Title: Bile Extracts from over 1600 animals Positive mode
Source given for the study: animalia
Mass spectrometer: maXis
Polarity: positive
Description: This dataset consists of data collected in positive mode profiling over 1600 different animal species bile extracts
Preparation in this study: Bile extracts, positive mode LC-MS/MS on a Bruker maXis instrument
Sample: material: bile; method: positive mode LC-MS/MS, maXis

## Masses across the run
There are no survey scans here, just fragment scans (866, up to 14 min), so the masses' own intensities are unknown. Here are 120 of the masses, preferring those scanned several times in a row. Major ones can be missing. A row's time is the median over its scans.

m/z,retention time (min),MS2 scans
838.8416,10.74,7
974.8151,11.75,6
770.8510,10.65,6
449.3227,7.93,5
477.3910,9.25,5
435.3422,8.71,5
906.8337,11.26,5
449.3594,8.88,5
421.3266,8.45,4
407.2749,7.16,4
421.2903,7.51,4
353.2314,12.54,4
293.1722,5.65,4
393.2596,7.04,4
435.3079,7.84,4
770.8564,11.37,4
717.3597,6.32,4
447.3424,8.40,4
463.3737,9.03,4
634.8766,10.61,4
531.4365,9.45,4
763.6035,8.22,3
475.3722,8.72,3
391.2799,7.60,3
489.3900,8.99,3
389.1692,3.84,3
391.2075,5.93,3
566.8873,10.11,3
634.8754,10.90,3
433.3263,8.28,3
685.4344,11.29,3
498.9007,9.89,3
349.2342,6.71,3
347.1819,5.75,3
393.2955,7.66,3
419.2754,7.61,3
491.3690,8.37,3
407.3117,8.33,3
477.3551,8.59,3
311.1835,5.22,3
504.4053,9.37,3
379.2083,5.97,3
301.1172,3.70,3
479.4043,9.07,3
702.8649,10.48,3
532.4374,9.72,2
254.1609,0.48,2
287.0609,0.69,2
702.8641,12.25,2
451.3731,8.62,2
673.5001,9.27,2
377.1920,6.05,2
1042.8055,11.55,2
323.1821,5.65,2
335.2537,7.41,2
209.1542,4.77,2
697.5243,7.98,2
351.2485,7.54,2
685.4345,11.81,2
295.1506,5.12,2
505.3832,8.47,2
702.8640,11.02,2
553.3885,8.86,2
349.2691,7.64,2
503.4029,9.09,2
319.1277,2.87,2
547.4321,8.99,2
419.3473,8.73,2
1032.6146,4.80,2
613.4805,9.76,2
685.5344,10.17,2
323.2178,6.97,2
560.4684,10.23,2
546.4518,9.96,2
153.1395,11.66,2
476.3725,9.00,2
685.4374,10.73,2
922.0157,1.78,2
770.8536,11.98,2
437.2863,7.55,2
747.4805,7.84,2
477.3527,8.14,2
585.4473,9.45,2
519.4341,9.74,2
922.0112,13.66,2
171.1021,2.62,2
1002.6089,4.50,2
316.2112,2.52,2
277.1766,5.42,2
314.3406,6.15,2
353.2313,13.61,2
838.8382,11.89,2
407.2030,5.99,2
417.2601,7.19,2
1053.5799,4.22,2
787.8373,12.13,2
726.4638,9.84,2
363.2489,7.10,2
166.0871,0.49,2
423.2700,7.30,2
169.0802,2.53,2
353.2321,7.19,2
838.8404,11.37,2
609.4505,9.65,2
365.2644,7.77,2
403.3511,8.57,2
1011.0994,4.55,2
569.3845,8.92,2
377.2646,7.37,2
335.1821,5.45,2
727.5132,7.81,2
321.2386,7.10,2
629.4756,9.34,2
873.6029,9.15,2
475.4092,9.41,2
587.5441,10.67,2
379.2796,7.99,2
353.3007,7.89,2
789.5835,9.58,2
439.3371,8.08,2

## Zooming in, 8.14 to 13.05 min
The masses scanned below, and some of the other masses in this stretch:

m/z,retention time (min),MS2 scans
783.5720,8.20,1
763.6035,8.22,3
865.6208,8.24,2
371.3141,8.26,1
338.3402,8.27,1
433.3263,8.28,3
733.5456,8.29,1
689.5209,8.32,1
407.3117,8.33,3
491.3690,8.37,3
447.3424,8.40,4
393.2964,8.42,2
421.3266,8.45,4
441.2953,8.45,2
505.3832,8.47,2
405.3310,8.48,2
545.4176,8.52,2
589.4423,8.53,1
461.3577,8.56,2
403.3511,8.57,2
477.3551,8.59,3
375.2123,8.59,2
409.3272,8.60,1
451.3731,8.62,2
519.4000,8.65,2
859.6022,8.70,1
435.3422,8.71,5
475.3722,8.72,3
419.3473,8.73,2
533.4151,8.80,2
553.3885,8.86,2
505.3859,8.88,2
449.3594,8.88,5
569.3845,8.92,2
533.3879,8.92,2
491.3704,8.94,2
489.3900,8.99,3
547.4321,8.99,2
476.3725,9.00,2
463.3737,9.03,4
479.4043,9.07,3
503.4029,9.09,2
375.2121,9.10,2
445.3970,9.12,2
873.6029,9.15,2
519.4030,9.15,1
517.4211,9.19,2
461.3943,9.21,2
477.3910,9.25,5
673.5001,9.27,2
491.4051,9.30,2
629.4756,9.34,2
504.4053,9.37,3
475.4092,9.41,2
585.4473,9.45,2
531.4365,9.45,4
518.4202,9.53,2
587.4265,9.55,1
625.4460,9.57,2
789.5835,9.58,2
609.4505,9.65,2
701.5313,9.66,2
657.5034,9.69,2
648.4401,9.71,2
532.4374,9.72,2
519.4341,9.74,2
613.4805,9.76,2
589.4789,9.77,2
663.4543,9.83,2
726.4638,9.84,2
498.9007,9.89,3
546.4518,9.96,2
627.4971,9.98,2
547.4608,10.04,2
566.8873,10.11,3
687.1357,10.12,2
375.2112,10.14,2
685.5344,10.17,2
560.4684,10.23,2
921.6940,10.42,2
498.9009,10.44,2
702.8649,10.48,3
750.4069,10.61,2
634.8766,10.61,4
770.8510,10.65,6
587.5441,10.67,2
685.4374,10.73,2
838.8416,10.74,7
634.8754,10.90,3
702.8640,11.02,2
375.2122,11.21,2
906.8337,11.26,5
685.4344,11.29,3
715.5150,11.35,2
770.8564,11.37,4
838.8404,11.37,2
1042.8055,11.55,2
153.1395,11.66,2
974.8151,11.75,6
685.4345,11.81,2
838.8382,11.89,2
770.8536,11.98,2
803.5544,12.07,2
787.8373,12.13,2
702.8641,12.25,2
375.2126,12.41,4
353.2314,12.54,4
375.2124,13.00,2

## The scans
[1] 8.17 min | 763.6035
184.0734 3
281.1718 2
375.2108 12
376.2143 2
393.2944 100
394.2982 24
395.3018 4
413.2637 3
The ion is C44H84NaO8+. Estimated probability 0.99. Class: Fatty Acyls.
Peak formulas, by exact mass: 393.2944 = C22H42NaO4+

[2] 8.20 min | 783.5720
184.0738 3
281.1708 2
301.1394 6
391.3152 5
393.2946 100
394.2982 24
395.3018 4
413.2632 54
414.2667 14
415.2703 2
Tentative composition C44H81NO8P+. The selected precursor is its M+1 isotope peak. Estimated probability 0.67.

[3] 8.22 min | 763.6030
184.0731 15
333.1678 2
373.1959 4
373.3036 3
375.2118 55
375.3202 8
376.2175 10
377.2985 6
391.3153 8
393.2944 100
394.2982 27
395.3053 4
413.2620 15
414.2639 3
The ion is C44H84NaO8+. This scan alone may not settle the call. Estimated probability 0.96.
Peak formulas, by exact mass: 375.3202 = C23H44NaO2+; 391.3153 = C23H44NaO3+; 393.2944 = C22H42NaO4+

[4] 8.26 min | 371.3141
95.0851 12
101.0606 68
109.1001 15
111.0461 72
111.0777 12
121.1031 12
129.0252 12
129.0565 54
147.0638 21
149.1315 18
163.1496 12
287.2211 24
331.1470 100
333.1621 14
Tentative composition C22H43O4+. Much of the strong signal is not assigned to this ion.

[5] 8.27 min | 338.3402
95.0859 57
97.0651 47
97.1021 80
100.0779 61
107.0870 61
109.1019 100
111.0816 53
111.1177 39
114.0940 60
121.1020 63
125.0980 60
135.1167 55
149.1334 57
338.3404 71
C22H44NO+; most likely C22H43NO as [M+H]+. No structure assigned. Estimated probability 0.96. Class: Fatty Acyls.
Peak formulas, by exact mass: 95.0859 = C7H11+; 97.0651 = C6H9O+; 97.1021 = C7H13+; 109.1019 = C8H13+; 111.0816 = C7H11O+; 111.1177 = C8H15+; 121.1020 = C9H13+; 135.1167 = C10H15+; 149.1334 = C11H17+; 338.3404 = C22H44NO+ (precursor)

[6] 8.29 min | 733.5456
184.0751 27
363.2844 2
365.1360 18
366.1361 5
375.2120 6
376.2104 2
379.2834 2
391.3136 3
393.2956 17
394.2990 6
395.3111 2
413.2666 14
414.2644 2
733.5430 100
Tentative composition C39H78N2O8P+.
Peak formulas, by exact mass: 184.0751 = C12H10NO+; 363.2844 = C18H39N2O5+; 733.5430 = C39H78N2O8P+ (precursor)

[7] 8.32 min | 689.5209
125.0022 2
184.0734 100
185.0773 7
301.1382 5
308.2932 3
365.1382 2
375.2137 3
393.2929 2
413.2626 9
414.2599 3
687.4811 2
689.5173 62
Tentative composition C37H74N2O7P+. Estimated probability 0.76.
Peak formulas, by exact mass: 184.0734 = C5H15NO4P+; 689.5173 = C37H74N2O7P+ (precursor)

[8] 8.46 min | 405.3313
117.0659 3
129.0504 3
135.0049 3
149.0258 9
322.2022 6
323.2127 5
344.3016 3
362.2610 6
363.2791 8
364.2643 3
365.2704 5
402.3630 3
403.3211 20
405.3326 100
No annotation.

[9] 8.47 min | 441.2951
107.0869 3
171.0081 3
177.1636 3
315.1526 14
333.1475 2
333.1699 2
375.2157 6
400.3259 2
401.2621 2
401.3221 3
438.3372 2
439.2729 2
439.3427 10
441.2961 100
Tentative composition C26H42NaO4+. This scan alone may not settle the call.

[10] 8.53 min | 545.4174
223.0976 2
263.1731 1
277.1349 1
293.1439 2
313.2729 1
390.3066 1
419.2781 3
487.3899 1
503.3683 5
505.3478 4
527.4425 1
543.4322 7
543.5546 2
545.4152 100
Tentative composition C32H58NaO5+. This scan alone may not settle the call.

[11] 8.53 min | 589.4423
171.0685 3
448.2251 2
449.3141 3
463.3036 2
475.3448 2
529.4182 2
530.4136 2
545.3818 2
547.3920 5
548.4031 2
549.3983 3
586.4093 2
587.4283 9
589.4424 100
Losses from the precursor: C3H6 to 547.3920, C2H4O2 to 529.4182.

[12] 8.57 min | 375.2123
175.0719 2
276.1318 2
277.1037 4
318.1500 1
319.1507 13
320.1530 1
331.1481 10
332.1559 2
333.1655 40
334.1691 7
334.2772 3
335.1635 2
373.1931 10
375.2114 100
Losses from the precursor: C3H6 to 333.1655, C4H8 to 319.1507. Candidate ion formulas, none certain: C17H31N2O7+ 0.17.

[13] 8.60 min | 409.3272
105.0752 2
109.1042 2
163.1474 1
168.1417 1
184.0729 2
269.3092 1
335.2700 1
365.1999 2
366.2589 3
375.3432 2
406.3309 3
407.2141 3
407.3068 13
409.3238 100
No annotation.

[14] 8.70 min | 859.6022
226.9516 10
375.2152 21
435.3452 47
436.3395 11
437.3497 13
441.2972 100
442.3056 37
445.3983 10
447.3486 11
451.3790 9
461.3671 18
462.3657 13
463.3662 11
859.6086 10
The ion is C52H84NaO8+. This scan alone may not settle the call. Estimated probability 0.97.
Peak formulas, by exact mass: 445.3983 = C28H54NaO2+; 447.3486 = C28H47O4+; 463.3662 = C25H51O7+; 859.6086 = C52H84NaO8+ (precursor)

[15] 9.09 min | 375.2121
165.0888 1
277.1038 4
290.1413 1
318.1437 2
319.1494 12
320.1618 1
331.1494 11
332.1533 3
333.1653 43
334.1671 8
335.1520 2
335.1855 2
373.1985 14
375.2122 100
Losses from the precursor: C3H6 to 333.1653, C4H8 to 319.1494. Candidate ion formulas, none certain: C17H31N2O7+ 0.23.

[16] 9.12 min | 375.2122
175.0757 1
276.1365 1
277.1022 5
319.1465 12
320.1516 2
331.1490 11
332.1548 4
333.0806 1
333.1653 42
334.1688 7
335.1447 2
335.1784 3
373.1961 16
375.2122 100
Losses from the precursor: C3H6 to 333.1653. Candidate ion formulas, none certain: C29H27+ 0.18; C17H31N2O7+ 0.14.

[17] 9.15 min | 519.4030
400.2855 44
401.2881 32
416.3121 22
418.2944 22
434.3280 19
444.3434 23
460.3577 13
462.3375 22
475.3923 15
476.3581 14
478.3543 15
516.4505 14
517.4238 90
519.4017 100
Not annotated.

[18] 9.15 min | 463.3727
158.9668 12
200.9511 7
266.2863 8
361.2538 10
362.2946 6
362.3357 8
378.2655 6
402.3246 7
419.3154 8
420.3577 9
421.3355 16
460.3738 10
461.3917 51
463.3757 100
No confident match or formula.

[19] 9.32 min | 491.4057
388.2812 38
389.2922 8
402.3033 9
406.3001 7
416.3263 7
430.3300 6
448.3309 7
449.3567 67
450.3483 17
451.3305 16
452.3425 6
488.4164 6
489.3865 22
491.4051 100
Losses from the precursor: C3H6 to 449.3567. Candidate ion formulas, none certain: C26H55N2O6+ 0.14.

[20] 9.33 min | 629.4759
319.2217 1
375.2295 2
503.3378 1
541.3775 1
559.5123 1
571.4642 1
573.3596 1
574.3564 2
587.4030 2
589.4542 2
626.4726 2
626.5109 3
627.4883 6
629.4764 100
No confident match or formula.

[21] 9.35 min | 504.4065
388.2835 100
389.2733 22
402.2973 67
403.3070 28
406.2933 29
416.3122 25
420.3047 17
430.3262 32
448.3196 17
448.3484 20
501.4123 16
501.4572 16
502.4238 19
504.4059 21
Candidate ion formulas, none certain: C31H54NO4+ 0.23.

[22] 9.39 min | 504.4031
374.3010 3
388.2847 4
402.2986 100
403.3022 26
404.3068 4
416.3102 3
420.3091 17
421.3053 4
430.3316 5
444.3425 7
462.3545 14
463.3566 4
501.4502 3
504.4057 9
Losses from the precursor: C3H6 to 462.3545. Candidate ion formulas, none certain: C31H54NO4+ 0.62. Under C31H54NO4+: assigned product ions: 462.3545 C28H48NO4+, 444.3425 C28H46NO3+, 430.3316 C27H44NO3+, 420.3091 C25H42NO4+, 402.2986 C25H40NO3+, 388.2847 C24H38NO3+.

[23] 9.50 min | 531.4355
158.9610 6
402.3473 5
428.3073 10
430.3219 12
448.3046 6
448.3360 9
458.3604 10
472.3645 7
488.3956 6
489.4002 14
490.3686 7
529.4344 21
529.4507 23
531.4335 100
Losses from the precursor: C3H9N to 472.3645.

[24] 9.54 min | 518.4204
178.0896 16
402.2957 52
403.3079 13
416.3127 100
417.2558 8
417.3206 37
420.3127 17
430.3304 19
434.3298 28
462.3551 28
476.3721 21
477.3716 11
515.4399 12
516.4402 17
Losses from the precursor: C3H6 to 476.3721, C4H8 to 462.3551.

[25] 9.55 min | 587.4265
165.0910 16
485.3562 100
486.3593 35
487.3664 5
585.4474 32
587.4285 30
C34H60NaO6+; most likely C34H60O6 as [M+Na]+. No structure assigned. Estimated probability 0.70.
Peak formulas, by exact mass: 165.0910 = C10H13O2+; 485.3562 = C29H50NaO4+ (C5H10O2 lost); 587.4285 = C34H60NaO6+ (precursor)

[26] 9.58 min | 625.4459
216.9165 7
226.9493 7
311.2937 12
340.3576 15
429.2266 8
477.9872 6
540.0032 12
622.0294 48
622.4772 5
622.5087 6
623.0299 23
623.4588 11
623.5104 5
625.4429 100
Tentative composition C39H61O6+. This spectrum alone may not be enough to confirm it.

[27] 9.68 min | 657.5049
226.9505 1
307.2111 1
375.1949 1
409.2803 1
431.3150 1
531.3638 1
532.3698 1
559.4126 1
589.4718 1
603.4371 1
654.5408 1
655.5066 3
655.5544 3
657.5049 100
Tentative composition C39H70NaO6+. This scan alone may not settle the call.

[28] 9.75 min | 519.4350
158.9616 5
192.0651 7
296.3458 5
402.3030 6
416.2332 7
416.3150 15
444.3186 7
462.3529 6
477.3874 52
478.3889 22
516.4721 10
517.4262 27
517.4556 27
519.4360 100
Losses from the precursor: C3H6 to 477.3874.

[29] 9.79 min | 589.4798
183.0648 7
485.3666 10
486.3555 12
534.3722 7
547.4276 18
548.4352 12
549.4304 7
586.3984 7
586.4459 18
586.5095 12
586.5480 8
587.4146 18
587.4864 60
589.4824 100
The ion is C35H66NaO5+. This scan alone may not settle the call.

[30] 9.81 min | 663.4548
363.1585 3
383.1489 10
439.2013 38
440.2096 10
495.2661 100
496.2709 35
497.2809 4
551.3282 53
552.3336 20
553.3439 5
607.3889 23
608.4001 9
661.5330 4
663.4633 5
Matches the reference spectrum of Tris(2,4-di-tert-butylphenyl)phosphate. Formula C42H63O4P, ion [M+H]+, structure c1cc(OP(=O)(Oc2ccc(C(C)(C)C)cc2C(C)(C)C)Oc2ccc(C(C)(C)C)cc2C(C)(C)C)c(C(C)(C)C)cc1C(C)(C)C. (Organic phosphoric acids and derivatives).
Peak formulas, by exact mass: 439.2013 = C26H32O4P+; 495.2661 = C30H40O4P+ (C12H24 lost); 551.3282 = C34H48O4P+ (C8H16 lost); 607.3889 = C38H56O4P+ (C4H8 lost)

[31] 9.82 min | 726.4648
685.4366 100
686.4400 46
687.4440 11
Tentative composition C32H74NO12P2+. This ion alone may not settle the call.

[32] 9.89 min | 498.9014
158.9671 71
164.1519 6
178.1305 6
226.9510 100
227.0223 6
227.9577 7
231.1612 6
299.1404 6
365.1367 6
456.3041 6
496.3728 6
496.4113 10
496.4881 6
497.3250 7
Likely salt cluster ion. Estimated probability 0.80.

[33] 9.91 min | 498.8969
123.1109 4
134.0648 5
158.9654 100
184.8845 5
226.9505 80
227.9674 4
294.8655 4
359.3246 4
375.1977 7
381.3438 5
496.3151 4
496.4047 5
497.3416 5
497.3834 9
Likely salt cluster ion. Estimated probability 0.80.

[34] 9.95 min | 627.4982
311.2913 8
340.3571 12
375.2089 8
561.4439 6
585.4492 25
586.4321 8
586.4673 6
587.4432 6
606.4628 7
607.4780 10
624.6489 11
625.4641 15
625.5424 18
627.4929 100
Tentative composition C38H68NaO5+. This scan alone may not settle the call.

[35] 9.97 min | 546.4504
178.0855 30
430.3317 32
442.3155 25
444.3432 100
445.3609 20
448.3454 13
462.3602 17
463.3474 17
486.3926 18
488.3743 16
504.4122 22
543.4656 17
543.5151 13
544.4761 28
Candidate ion formulas, none certain: C34H60NO4+ 0.39.

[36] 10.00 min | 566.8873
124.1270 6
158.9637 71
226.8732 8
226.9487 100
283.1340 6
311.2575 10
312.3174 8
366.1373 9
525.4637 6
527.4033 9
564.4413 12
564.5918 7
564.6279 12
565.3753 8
Likely salt cluster ion. This scan alone may not settle the call. Estimated probability 0.69.

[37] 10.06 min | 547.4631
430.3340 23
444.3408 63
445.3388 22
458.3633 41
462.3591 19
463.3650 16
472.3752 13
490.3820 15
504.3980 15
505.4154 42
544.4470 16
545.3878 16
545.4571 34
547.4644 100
Losses from the precursor: C3H6 to 505.4154.

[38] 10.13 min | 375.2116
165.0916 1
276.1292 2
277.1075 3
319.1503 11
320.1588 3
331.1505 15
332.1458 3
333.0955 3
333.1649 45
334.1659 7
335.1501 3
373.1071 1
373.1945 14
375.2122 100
Losses from the precursor: C3H6 to 333.1649, C4H8 to 319.1503. Candidate ion formulas, none certain: C17H31N2O7+ 0.11.

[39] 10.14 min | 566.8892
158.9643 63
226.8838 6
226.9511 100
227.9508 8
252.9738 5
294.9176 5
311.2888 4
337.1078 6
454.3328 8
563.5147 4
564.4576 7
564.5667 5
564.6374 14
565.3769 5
Likely salt cluster ion. Estimated probability 0.86.

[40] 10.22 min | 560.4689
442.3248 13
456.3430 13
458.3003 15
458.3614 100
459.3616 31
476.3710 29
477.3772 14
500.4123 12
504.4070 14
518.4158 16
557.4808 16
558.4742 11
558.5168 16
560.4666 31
Losses from the precursor: C4H8 to 504.4070. Candidate ion formulas, none certain: C35H62NO4+ 0.37.

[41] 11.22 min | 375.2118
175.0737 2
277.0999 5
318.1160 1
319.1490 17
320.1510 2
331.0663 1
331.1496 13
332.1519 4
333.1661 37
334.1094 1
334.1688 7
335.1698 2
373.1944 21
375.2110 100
Losses from the precursor: C3H6 to 333.1661, C4H8 to 319.1490. Candidate ion formulas, none certain: C29H27+ 0.35; C17H31N2O7+ 0.15.

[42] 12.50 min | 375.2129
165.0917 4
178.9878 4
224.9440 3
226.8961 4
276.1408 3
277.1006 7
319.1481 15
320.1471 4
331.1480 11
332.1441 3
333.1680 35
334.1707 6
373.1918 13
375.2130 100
Losses from the precursor: C3H6 to 333.1680, C4H8 to 319.1481.

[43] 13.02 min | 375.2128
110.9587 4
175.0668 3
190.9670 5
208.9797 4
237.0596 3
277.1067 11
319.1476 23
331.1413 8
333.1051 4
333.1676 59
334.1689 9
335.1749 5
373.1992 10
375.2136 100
Losses from the precursor: C3H6 to 333.1676, C4H8 to 319.1476.

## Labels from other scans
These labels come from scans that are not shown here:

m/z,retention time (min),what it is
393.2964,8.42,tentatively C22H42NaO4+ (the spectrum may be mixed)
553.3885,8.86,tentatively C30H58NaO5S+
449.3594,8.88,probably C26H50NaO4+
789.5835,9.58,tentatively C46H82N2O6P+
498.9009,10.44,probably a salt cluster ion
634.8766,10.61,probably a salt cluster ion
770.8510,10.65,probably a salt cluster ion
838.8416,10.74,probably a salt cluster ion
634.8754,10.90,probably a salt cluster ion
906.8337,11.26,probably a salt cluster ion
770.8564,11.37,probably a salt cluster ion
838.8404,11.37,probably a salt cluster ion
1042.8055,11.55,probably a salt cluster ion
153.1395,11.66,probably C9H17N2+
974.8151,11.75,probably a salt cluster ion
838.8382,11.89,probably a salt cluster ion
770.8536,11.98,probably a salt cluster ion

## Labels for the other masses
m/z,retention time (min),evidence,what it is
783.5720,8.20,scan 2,perhaps an isotope peak of C44H81NO8P+
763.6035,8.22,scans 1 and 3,C44H84NaO8+
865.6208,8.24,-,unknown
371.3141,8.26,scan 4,tentatively C22H43O4+ (the spectrum may be mixed)
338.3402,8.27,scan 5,probably C22H43NO [M+H]+
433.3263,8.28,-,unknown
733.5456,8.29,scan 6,tentatively C39H78N2O8P+
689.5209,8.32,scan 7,tentatively C37H74N2O7P+
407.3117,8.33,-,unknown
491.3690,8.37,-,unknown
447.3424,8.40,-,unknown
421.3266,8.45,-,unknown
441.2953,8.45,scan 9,tentatively C26H42NaO4+
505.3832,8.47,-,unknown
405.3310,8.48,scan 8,unknown
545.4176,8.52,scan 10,tentatively C32H58NaO5+
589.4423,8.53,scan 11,unknown
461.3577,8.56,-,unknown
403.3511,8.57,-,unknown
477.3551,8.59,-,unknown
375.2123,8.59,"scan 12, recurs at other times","unknown (perhaps background, or a peak's tail)"
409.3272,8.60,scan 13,unknown
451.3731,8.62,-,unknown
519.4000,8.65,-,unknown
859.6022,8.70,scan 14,probably C52H84NaO8+
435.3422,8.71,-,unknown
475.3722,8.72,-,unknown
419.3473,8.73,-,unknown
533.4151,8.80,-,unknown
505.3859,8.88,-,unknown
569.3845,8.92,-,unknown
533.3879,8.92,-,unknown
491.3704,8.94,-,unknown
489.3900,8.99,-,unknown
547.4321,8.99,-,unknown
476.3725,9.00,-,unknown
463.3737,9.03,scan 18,unknown
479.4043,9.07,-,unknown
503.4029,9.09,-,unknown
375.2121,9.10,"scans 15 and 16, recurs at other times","unknown (perhaps background, or a peak's tail)"
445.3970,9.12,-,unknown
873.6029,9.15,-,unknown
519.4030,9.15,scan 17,unknown
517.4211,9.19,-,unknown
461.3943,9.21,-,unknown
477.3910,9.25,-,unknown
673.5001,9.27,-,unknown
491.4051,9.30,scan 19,unknown
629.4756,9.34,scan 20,unknown
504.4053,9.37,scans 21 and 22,unknown
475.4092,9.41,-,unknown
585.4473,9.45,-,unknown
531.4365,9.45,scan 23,unknown
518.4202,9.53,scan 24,unknown
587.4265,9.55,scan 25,probably C34H60O6 [M+Na]+
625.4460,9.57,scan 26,tentatively C39H61O6+
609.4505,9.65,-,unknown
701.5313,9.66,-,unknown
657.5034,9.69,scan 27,tentatively C39H70NaO6+
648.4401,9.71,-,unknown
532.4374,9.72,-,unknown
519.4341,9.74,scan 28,unknown
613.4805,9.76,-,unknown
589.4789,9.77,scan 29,probably C35H66NaO5+
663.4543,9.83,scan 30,"putatively Tris(2,4-di-tert-butylphenyl)phosphate, C42H63O4P [M+H]+, usually a lab contaminant"
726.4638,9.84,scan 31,tentatively C32H74NO12P2+
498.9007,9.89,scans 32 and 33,probably a salt cluster ion
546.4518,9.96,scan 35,unknown
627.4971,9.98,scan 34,tentatively C38H68NaO5+
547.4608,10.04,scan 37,unknown
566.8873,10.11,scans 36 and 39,probably a salt cluster ion
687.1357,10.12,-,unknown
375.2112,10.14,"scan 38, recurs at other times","unknown (perhaps background, or a peak's tail)"
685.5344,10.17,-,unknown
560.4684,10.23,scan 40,unknown
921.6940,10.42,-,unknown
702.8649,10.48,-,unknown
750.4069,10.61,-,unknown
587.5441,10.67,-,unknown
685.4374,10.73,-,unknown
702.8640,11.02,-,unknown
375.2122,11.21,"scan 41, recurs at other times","unknown (perhaps background, or a peak's tail)"
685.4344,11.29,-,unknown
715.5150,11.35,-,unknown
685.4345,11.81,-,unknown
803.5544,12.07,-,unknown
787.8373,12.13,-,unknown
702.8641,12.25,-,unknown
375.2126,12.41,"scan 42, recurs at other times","unknown (perhaps background, or a peak's tail)"
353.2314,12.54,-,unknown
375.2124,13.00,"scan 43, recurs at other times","unknown (perhaps background, or a peak's tail)"